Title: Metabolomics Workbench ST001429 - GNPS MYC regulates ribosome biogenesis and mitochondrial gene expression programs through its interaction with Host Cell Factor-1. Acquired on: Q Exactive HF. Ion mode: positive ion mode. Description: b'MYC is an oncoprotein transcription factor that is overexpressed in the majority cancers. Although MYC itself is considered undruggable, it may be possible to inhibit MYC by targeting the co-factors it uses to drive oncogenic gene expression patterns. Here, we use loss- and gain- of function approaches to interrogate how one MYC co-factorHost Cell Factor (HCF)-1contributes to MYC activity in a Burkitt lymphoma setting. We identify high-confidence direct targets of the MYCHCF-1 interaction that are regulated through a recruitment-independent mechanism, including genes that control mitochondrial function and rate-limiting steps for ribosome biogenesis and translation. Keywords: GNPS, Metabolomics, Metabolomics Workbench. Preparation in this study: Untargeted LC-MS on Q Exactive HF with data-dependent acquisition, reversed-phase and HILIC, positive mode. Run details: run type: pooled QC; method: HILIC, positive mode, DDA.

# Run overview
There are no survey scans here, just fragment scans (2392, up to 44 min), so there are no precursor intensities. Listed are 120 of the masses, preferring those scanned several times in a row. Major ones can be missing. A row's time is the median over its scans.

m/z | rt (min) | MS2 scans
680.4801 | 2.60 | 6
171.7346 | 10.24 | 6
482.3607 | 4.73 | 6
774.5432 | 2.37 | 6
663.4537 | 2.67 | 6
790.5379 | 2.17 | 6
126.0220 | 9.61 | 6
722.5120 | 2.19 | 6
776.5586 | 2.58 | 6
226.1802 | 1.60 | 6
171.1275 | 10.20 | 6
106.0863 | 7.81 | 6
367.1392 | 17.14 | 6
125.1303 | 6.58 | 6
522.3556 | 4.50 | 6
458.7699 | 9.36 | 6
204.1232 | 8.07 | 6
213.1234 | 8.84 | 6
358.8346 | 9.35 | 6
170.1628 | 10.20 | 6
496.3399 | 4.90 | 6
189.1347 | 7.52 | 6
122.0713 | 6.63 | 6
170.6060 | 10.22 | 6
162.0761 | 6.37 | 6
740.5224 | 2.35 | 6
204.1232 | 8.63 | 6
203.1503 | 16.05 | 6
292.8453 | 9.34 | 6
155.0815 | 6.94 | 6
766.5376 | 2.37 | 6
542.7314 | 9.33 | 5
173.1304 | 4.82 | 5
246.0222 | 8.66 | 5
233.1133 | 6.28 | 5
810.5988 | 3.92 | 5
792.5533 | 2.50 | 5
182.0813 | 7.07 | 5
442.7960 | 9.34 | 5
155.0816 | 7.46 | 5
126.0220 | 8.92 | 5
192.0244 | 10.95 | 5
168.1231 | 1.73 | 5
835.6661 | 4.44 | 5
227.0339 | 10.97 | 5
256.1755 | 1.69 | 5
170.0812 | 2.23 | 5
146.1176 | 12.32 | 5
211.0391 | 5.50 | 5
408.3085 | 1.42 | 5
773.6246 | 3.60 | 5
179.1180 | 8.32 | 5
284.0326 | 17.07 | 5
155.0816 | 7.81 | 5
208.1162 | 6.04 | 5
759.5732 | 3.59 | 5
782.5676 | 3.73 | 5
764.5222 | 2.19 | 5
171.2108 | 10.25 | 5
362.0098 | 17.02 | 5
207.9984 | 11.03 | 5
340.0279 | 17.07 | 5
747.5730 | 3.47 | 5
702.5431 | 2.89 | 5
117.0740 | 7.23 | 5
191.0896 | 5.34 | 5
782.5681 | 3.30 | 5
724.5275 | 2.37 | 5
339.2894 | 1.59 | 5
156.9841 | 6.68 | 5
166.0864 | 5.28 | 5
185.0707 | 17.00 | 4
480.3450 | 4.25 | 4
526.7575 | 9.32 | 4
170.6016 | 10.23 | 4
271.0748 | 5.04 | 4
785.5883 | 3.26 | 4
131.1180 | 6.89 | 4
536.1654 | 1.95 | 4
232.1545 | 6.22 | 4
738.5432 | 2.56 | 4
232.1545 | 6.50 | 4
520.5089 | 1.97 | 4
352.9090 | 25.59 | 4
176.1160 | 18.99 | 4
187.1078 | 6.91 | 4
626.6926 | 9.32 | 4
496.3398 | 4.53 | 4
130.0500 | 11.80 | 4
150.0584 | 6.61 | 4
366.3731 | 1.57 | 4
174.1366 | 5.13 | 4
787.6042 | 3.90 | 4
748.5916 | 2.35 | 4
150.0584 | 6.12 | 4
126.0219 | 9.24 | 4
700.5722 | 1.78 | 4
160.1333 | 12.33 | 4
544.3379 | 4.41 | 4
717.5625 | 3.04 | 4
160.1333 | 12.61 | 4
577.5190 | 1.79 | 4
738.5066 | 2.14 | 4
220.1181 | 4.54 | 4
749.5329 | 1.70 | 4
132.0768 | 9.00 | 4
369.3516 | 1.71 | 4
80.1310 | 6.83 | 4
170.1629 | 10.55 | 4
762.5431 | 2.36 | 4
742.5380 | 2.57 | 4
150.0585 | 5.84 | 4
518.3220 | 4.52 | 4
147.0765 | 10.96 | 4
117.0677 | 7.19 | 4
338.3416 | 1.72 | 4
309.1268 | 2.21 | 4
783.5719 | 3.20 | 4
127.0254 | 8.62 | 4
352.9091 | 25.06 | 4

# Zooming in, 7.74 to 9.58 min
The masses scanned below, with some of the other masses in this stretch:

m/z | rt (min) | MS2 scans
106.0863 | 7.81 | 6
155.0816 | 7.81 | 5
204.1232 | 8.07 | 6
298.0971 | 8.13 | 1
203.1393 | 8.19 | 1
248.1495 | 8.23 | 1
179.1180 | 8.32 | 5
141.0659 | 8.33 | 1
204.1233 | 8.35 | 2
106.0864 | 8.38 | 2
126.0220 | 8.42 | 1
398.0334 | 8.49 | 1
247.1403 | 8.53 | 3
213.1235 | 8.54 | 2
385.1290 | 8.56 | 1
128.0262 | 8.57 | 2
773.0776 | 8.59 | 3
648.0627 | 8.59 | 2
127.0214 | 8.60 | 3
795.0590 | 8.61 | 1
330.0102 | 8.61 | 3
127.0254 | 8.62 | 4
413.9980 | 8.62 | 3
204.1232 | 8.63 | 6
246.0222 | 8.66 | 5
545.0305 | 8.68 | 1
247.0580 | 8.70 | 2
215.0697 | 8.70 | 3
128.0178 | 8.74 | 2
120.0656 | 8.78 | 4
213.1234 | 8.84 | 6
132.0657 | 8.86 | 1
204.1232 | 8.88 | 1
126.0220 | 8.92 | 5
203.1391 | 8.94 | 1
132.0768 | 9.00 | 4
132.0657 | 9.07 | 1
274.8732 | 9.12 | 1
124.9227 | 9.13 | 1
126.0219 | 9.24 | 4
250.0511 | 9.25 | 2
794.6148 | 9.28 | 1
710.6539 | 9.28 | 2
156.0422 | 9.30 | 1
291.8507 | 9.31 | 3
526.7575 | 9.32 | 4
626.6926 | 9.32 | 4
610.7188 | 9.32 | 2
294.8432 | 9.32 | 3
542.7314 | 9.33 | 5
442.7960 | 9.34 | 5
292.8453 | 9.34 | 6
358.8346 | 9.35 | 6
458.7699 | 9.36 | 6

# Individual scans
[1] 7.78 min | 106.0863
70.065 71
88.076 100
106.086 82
[M+H]+ of C4H11NO2: Diethanolamine, OCCNCCO. (p = 0.92). Class: Organonitrogen compounds.
Candidates for C4H11NO2 [M+H]+, with the chance of each:
Diethanolamine, OCCNCCO, p=0.92
something else, p=0.08
Peak formulas, by exact mass:
70.065: C4H8N+ (2 H2O lost)
88.076: C4H10NO+ (H2O lost)
106.086: C4H12NO2+ (precursor)

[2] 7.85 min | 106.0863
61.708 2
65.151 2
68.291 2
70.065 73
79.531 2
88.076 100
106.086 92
[M+H]+ of C4H11NO2: Diethanolamine, OCCNCCO. (p = 0.95). Class: Organonitrogen compounds.
Candidates for C4H11NO2 [M+H]+, with the chance of each:
Diethanolamine, OCCNCCO, p=0.95
something else, p=0.05
Peak formulas, by exact mass:
70.065: C4H8N+ (2 H2O lost)
88.076: C4H10NO+ (H2O lost)
106.086: C4H12NO2+ (precursor)

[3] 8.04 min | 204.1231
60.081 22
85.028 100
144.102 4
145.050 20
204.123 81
The ion is C9H18NO4+. (p = 1.00). Class: Carboxylic acids and derivatives.
Peak formulas, by exact mass:
60.081: C3H10N+
85.028: C4H5O2+
145.050: C6H9O4+ (C3H9N lost)
204.123: C9H18NO4+ (precursor)

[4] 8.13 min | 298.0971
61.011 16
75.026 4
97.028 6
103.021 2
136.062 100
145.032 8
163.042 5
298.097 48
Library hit: 5'-methylthioadenosine; C11H15N5O3S; [M+H]+; CSCC1OC(n2cnc3c(N)ncnc32)C(O)C1O. Class: Nucleosides, nucleotides, and analogues / 5-deoxyribonucleosides.
Peak formulas, by exact mass:
61.011: C2H5S+
75.026: C3H7S+
97.028: C5H5O2+
103.021: C4H7OS+
136.062: C5H6N5+ protonated adenine
145.032: C6H9O2S+
163.042: C6H11O3S+ (piece *C1OC(CSC)C(O)C1O)
298.097: C11H16N5O3S+ (precursor)

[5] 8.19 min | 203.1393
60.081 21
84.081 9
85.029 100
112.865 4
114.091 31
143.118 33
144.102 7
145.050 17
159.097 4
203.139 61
The ion is C9H19N2O3+. (p = 1.00).
Candidates for C9H19N2O3 [M]+, with the chance of each:
3-acetamido-4-(trimethylazaniumyl)butanoate, CC(=O)NC(CC(=O)O)C[N+](C)(C)C, p=0.07
(2-acetyloxy-4-amino-4-oxobutyl)-trimethylazanium, CC(=O)OC(CC(N)=O)C[N+](C)(C)C, p=0.04
something else, p=0.89
Peak formulas, by exact mass:
60.081: C3H10N+
84.081: C5H10N+
85.029: C4H5O2+
114.091: C6H12NO+ (C3H7NO2 lost)
143.118: C7H15N2O+ (C2H4O2 lost)
144.102: C7H14NO2+ (C2H5NO lost)
203.139: C9H19N2O3+ (precursor)

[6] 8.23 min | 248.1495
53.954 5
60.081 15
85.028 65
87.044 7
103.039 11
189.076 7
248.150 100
Fragments are those of a acylcarnitine. Mass fits CAR 4:0;O, C11H21NO5, as [M+H]+.
Peak formulas, by exact mass:
60.081: C3H10N+
85.028: C4H5O2+
87.044: C4H7O2+
103.039: C4H7O3+
189.076: C8H13O5+ (C3H9N lost)
248.150: C11H22NO5+ (precursor)

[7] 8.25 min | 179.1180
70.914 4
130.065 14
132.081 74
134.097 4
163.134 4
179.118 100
The ion is C10H15N2O+. (p = 1.00). Class: Pyridines and derivatives.
Peak formulas, by exact mass:
130.065: C9H8N+
132.081: C9H10N+ (CH5NO lost)
134.097: C9H12N+ (CH3NO lost)
179.118: C10H15N2O+ (precursor)

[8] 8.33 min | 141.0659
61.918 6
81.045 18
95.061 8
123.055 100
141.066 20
Tentatively imidazole propionate, O=C(O)CCc1c[nH]cn1 (C6H8N2O2, [M+H]+). (p = 0.53). Class: Azoles.
Candidates for C6H8N2O2 [M+H]+, with the chance of each:
imidazole propionate, O=C(O)CCc1c[nH]cn1, p=0.53
2-(1,2-dihydropyrazin-2-yl)acetic acid, O=C(O)CC1C=NC=CN1, p=0.05
something else, p=0.42
Peak formulas, by exact mass:
81.045: C4H5N2+ (C2H4O2 lost)
95.061: C5H7N2+ (CH2O2 lost)
123.055: C6H7N2O+ (H2O lost)
141.066: C6H9N2O2+ (precursor)

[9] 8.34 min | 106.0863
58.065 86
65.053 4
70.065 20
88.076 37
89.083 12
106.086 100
Likely Diethanolamine, OCCNCCO (C4H11NO2, [M+H]+). (p = 0.78).
Candidates for C4H11NO2 [M+H]+, with the chance of each:
Diethanolamine, OCCNCCO, p=0.78
something else, p=0.22
Peak formulas, by exact mass:
58.065: C3H8N+ (CH4O2 lost)
70.065: C4H8N+ (2 H2O lost)
88.076: C4H10NO+ (H2O lost)
106.086: C4H12NO2+ (precursor)

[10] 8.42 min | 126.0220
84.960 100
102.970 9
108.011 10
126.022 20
[M+H]+ of C2H7NO3S: Taurine, NCCS(=O)(=O)O. Some main peaks are unassigned, so the spectrum may be mixed.

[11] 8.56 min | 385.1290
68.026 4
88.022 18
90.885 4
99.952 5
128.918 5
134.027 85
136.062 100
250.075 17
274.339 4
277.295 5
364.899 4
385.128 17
[M+H]+ of C14H20N6O5S: S-adenosylhomocysteine, Nc1ncnc2c1ncn2C1OC(CSCCC(N)C(=O)O)C(O)C1O. (p = 0.91). Class: 5'-deoxyribonucleosides.
Candidates for C14H20N6O5S [M+H]+, with the chance of each:
S-adenosylhomocysteine, Nc1ncnc2c1ncn2C1OC(CSCCC(N)C(=O)O)C(O)C1O, p=0.91
something else, p=0.09
Peak formulas, by exact mass:
88.022: C3H6NS+
134.027: C4H8NO2S+ (piece *SCCC(N)C(=O)O)
136.062: C5H6N5+ protonated adenine
250.075: C9H16NO5S+ (piece *C1OC(CSCCC(N)C(=O)O)C(O)C1O)
385.128: C14H21N6O5S+ (precursor)

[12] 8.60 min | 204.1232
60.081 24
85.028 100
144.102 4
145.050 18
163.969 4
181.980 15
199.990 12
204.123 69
The ion is C9H18NO4+. (p = 1.00).
Peak formulas, by exact mass:
60.081: C3H10N+
85.028: C4H5O2+
145.050: C6H9O4+ (C3H9N lost)
204.123: C9H18NO4+ (precursor)

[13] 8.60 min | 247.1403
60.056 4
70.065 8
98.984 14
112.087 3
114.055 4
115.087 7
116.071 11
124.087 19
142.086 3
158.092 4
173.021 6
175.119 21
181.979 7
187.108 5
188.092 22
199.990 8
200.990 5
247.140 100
C9H19N4O4+; most likely C9H18N4O4 as [M+H]+. No structure assigned. (p = 0.76). Class: Carboxylic acids and derivatives.
Candidates for C9H18N4O4 [M+H]+, with the chance of each:
CC(O)C(=O)NC(CCCNC(=N)N)C(=O)O (in silico), p=0.17
something else, p=0.83
Peak formulas, by exact mass:
70.065: C4H8N+
112.087: C5H10N3+
114.055: C5H8NO2+
115.087: C5H11N2O+
116.071: C5H10NO2+
124.087: C6H10N3+
142.086: C7H12NO2+
158.092: C6H12N3O2+ (C3H7NO2 lost)
175.119: C6H15N4O2+ (C3H4O2 lost)
187.108: C8H15N2O3+ (CH4N2O lost)
188.092: C8H14NO4+ (CH5N3 lost)
247.140: C9H19N4O4+ (precursor)

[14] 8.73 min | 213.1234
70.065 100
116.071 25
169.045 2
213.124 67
C10H17N2O3+; most likely C10H16N2O3 as [M+H]+. No structure assigned. (p = 0.90).
Candidates for C10H16N2O3 [M+H]+, with the chance of each:
Pro-Pro, O=C(O)C1CCCN1C(=O)C1CCCN1, p=0.40
something else, p=0.60
Peak formulas, by exact mass:
70.065: C4H8N+
116.071: C5H10NO2+ (C5H7NO lost)
213.124: C10H17N2O3+ (precursor)

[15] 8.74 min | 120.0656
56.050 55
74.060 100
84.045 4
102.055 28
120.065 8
C4H10NO3+; most likely C4H9NO3 as [M+H]+. No structure assigned. (p = 1.00).
Candidates for C4H9NO3 [M+H]+, with the chance of each:
threonine, CC(O)C(N)C(=O)O, p=0.16
something else, p=0.84
Peak formulas, by exact mass:
56.050: C3H6N+ (CH2O2 + H2O lost)
74.060: C3H8NO+ (CH2O2 lost)
102.055: C4H8NO2+ (H2O lost)
120.065: C4H10NO3+ (precursor)

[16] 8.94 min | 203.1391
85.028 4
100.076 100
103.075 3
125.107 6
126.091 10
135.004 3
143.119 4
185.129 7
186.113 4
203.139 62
The ion is C9H19N2O3+. (p = 0.98).
Peak formulas, by exact mass:
85.028: C4H5O2+
100.076: C5H10NO+
125.107: C7H13N2+ (C2H6O3 lost)
126.091: C7H12NO+ (C2H7NO2 lost)
185.129: C9H17N2O2+ (H2O lost)
186.113: C9H16NO3+ (NH3 lost)
203.139: C9H19N2O3+ (precursor)

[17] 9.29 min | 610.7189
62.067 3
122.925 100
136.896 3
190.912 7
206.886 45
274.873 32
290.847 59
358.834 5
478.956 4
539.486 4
Likely inorganic or metal-containing ion. (p = 0.80)

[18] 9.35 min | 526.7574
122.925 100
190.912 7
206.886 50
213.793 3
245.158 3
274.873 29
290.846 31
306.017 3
Likely inorganic or metal-containing ion. (p = 0.80)

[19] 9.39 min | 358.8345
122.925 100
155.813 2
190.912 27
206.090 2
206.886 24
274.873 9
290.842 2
Likely inorganic or metal-containing ion. (p = 0.80)

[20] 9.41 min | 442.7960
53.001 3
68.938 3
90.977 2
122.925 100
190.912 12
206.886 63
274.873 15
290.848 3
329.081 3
Likely inorganic or metal-containing ion. (p = 0.80)

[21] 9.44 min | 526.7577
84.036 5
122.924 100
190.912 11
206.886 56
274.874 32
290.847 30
Likely inorganic or metal-containing ion. (p = 0.80)

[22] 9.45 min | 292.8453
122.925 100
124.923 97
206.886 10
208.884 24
Likely inorganic or metal-containing ion. (p = 0.80)

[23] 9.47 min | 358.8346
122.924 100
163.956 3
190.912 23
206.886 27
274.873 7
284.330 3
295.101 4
Likely inorganic or metal-containing ion. (p = 0.80)

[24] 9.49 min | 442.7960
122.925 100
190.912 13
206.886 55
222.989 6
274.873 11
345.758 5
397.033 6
Likely inorganic or metal-containing ion. (p = 0.80)

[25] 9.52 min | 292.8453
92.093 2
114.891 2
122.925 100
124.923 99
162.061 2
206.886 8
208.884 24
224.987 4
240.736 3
Likely inorganic or metal-containing ion. (p = 0.80)

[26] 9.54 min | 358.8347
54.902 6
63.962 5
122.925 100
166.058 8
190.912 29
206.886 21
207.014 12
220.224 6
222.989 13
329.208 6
Likely inorganic or metal-containing ion. (p = 0.80)

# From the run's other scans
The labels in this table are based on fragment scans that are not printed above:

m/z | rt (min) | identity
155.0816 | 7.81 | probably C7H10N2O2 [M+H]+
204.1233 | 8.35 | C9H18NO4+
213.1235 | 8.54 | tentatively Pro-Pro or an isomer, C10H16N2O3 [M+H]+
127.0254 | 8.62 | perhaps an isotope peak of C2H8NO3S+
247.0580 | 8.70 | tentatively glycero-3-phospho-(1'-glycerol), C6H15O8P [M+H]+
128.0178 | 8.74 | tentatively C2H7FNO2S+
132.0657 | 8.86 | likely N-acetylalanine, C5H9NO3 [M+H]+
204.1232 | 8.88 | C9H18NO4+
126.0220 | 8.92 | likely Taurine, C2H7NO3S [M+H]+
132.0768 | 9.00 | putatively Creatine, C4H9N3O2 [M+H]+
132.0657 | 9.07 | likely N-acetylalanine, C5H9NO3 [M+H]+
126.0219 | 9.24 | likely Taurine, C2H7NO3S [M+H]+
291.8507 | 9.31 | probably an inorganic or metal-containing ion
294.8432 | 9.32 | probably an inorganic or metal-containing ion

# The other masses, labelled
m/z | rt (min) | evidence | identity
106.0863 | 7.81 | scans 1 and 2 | Diethanolamine, C4H11NO2 [M+H]+, usually a lab contaminant
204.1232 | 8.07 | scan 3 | C9H18NO4+
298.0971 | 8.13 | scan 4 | putatively 5'-methylthioadenosine, C11H15N5O3S [M+H]+
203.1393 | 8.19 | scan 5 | C9H19N2O3+
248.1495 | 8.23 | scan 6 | CAR 4:0;O, C11H21NO5 [M+H]+
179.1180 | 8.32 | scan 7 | C10H15N2O+
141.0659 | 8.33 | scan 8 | tentatively imidazole propionate, C6H8N2O2 [M+H]+
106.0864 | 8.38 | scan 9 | likely Diethanolamine, C4H11NO2 [M+H]+, usually a lab contaminant
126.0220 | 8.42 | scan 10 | likely Taurine, C2H7NO3S [M+H]+ (the spectrum may be mixed)
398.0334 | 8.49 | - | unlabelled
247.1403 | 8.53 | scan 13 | probably C9H18N4O4 [M+H]+
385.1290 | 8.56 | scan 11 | S-adenosylhomocysteine, C14H20N6O5S [M+H]+
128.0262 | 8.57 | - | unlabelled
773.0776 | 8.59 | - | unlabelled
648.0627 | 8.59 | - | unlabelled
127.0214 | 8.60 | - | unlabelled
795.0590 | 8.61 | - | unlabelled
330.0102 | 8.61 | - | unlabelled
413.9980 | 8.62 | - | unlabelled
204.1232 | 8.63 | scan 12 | C9H18NO4+
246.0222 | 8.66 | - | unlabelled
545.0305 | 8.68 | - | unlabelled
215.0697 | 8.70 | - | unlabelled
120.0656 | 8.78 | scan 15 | probably C4H9NO3 [M+H]+
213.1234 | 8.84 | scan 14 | probably C10H16N2O3 [M+H]+
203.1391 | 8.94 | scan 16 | C9H19N2O3+
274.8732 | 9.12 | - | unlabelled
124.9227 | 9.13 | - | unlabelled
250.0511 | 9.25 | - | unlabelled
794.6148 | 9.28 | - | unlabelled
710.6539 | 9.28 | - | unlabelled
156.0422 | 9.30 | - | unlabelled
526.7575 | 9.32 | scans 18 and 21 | probably an inorganic or metal-containing ion
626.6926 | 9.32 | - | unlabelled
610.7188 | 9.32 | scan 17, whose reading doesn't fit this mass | unlabelled
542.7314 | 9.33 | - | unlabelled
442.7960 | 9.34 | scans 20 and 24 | probably an inorganic or metal-containing ion
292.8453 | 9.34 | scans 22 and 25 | probably an inorganic or metal-containing ion
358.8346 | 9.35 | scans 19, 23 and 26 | probably an inorganic or metal-containing ion
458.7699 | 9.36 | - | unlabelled